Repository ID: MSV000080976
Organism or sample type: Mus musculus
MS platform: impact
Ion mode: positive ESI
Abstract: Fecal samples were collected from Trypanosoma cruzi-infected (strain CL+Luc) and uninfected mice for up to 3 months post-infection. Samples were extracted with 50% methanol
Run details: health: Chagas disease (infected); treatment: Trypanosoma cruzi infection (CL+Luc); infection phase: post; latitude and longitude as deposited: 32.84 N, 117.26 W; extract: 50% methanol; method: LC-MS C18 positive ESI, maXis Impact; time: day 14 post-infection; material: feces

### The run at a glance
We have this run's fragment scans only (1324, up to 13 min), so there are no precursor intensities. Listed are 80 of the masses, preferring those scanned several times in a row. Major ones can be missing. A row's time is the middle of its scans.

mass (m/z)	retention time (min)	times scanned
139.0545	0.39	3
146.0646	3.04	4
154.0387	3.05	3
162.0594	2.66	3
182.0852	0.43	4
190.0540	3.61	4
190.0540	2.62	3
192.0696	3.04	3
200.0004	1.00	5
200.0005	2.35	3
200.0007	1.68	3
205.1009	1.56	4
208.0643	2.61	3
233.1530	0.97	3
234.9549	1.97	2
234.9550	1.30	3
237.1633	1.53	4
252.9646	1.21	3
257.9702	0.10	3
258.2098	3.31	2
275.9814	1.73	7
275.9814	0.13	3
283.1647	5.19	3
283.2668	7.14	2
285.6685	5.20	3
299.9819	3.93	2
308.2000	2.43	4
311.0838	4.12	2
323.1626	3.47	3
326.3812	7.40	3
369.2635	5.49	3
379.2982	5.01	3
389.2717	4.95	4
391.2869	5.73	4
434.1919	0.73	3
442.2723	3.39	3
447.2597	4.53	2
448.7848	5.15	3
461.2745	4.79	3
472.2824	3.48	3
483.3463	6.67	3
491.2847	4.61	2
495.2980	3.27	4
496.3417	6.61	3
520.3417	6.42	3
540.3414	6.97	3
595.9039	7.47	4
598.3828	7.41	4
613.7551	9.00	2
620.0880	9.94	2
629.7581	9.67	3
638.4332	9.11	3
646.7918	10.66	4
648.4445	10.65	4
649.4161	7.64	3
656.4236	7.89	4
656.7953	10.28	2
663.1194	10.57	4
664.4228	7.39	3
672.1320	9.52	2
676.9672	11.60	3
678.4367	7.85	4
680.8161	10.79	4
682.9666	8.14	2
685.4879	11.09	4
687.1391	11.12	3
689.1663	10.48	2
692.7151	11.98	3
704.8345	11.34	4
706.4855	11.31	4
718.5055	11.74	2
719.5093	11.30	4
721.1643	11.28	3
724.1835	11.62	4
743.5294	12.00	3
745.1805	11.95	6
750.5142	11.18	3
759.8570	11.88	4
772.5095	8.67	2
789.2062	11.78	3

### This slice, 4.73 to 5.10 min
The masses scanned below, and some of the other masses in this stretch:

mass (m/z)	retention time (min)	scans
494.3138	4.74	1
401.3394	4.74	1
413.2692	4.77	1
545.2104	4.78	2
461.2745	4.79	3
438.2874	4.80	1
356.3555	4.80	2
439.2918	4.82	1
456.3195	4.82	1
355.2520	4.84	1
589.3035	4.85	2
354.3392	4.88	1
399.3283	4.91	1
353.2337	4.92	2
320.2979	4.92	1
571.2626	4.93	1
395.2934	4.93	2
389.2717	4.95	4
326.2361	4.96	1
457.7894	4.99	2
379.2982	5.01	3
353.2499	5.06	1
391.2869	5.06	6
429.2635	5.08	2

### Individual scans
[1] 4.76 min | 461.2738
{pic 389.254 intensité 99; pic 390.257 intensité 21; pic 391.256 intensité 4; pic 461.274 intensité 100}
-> Likely formula C21H42O9 ([M+Na]+, ion C21H42NaO9+).
Chance of each structure for C21H42O9 [M+Na]+: 0.24 CC(O)COC(C)COC(C)COC(C)COC(C)COC(C)COCCC(=O)O; 0.11 CC(O)COC(C)COC(C)COC(C)COC(C)COC(C)COC(C)C(=O)O (in silico); 0.65 other

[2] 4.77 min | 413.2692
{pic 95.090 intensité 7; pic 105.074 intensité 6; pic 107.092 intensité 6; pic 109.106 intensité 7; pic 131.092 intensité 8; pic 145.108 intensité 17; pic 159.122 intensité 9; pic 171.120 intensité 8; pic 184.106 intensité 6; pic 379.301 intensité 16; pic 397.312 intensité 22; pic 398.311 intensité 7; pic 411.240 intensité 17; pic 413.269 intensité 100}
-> Tentative composition C24H38NaO4+. This scan alone may not settle the call.

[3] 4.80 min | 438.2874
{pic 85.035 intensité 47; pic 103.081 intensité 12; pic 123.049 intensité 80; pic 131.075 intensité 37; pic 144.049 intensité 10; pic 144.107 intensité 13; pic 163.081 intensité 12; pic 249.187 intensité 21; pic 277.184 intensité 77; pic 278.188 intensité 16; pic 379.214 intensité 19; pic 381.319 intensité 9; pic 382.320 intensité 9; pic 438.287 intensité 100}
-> Tentative composition C24H40NO6+. This scan alone may not settle the call. Much of the strong signal is not assigned to this ion.

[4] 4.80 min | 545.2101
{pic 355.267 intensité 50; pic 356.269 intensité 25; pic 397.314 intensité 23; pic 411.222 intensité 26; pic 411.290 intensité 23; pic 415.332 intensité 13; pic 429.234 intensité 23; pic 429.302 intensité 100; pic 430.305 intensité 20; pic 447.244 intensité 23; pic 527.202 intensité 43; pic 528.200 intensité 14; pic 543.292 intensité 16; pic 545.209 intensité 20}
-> Losses from the precursor: H2O to 527.202.

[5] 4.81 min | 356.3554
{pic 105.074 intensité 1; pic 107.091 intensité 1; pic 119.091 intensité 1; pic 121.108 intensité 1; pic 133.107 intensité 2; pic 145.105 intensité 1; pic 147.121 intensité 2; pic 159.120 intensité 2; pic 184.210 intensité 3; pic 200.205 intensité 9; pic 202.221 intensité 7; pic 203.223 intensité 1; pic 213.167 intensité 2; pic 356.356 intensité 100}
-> Composition C22H46NO2+; not identified further. This scan alone may not settle the call.

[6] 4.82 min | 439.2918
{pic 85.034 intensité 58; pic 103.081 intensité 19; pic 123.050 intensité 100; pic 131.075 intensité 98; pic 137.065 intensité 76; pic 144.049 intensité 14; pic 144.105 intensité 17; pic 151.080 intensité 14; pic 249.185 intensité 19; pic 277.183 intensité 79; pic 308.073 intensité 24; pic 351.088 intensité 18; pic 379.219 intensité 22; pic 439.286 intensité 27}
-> Comes out with scan 1, and together they fit one molecule, C21H42O9, as [M+Na]+ there and [M+H]+ here. That would make the ion C21H43O9+.

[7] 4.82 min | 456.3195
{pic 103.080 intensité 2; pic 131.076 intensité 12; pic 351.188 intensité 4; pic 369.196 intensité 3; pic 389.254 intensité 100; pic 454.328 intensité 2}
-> Elutes with scan 1, and the two masses fit one molecule, C21H42O9, as [M+Na]+ there and [M+NH4]+ here. So this ion is probably C21H46NO9+.

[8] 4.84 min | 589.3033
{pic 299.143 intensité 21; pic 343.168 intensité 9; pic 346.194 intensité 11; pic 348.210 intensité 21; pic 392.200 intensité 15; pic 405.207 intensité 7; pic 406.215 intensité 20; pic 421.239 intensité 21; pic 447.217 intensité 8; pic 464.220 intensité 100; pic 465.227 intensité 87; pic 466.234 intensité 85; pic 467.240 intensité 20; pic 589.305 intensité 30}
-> Likely formula C33H40N4O6 ([M+H]+, ion C33H41N4O6+). Class: Tetrapyrroles and derivatives.
Chance of each structure for C33H40N4O6 [M+H]+: 0.13 CC=C1C(=CC2=NC(=Cc3[nH]c(CC4NC(=O)C(CC)=C4C)c(C)c3CCC(=O)O)C(CCC(=O)O)=C2C)NC(=O)C1C (in silico); 0.87 other
Assigned peaks: 343.168: C19H23N2O4+; 346.194: C22H24N3O+; 348.210: C22H26N3O+; 392.200: C23H26N3O3+; 406.215: C24H28N3O3+; 447.217: C28H31O5+; 464.220: C26H30N3O5+; 465.227: C28H33O6+; 466.234: C26H32N3O5+; 589.305: C33H41N4O6+ precursor

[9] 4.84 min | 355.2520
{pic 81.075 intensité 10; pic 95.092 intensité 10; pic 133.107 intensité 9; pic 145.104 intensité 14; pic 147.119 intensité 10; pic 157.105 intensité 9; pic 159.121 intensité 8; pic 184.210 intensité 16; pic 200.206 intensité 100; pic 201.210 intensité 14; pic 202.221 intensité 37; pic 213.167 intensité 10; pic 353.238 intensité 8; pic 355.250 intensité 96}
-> Tentative composition C20H35O5+.

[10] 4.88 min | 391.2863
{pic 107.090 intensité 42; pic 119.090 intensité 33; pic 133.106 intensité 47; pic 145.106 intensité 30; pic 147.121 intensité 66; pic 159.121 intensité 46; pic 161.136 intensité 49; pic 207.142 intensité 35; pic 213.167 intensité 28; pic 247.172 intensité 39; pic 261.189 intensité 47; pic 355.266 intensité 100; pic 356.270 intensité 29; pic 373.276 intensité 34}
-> Composition C24H39O4+; not identified further. This scan alone may not settle the call. Much of the strong signal is not assigned to this ion.

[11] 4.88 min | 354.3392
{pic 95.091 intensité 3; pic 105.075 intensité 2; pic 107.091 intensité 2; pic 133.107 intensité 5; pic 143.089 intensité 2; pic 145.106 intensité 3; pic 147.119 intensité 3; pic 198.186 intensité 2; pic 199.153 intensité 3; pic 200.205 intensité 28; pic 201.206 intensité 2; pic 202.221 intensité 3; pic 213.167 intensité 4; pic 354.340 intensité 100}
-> Tentative composition C22H44NO2+.

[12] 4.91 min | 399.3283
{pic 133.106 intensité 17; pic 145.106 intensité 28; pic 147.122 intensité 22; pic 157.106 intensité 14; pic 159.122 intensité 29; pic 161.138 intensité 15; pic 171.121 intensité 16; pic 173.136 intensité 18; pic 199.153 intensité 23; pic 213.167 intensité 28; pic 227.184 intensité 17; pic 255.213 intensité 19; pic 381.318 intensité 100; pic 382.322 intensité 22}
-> Composition C27H43O2+; not identified further. This scan alone may not settle the call. Much of the strong signal is not assigned to this ion.

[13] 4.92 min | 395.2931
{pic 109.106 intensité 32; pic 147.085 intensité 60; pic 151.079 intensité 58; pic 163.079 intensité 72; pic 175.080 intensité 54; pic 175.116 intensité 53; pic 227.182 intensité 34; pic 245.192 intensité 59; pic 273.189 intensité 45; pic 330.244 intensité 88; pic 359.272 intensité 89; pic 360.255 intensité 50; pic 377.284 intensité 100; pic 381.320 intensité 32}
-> Composition C22H39N2O4+; not identified further. This scan alone may not settle the call. Much of the strong signal is not assigned to this ion.

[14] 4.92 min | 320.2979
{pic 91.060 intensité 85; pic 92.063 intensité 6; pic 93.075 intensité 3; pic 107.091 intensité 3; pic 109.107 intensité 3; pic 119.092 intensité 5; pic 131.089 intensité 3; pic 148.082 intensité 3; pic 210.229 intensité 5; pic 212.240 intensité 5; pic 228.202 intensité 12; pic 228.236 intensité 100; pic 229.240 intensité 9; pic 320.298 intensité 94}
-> Tentative composition C21H38NO+. This scan alone may not settle the call. Much of the strong signal is not assigned to this ion.

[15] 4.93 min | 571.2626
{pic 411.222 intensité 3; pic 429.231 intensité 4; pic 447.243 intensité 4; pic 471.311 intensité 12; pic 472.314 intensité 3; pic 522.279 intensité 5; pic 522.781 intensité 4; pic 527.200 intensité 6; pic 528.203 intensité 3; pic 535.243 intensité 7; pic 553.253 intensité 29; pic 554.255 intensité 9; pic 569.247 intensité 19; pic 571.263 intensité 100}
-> Losses from the precursor: H2O to 553.253, 2 H2O to 535.243.

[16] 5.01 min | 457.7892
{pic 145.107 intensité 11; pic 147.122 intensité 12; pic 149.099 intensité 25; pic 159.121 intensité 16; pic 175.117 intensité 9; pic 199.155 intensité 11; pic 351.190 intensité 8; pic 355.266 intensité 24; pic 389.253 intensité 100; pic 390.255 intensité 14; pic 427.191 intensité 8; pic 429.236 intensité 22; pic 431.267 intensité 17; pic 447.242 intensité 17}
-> No annotation.

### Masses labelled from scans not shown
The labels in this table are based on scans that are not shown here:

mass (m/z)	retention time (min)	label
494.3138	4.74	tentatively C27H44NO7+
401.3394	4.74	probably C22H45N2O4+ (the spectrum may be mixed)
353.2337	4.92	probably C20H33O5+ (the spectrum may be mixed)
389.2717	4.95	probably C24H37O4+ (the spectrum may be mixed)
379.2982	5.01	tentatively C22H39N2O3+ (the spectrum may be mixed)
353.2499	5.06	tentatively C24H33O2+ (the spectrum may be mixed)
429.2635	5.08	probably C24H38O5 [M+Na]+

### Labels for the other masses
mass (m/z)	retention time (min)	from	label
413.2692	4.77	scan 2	tentatively C24H38NaO4+
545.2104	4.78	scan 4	unassigned
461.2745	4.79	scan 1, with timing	probably [M+Na]+ of the molecule that gives 456.3195 (C21H42O9)
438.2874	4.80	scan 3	tentatively C24H40NO6+ (the spectrum may be mixed)
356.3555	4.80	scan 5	probably C22H46NO2+
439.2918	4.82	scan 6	tentatively C21H43O9+ (the spectrum may be mixed)
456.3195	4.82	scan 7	probably C21H42O9 [M+NH4]+
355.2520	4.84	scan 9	tentatively C20H35O5+
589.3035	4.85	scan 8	probably C33H40N4O6 [M+H]+
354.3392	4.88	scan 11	tentatively C22H44NO2+
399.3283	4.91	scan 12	probably C27H43O2+ (the spectrum may be mixed)
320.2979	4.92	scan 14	tentatively C21H38NO+ (the spectrum may be mixed)
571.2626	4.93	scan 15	unassigned
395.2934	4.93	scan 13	probably C22H39N2O4+ (the spectrum may be mixed)
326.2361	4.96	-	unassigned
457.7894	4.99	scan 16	unassigned
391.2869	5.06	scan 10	probably C24H39O4+ (the spectrum may be mixed)

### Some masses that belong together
- At 4.82 min, 2 masses probably come from one molecule, C21H42O9: 456.3195 [M+NH4]+ and 461.2745 [M+Na]+.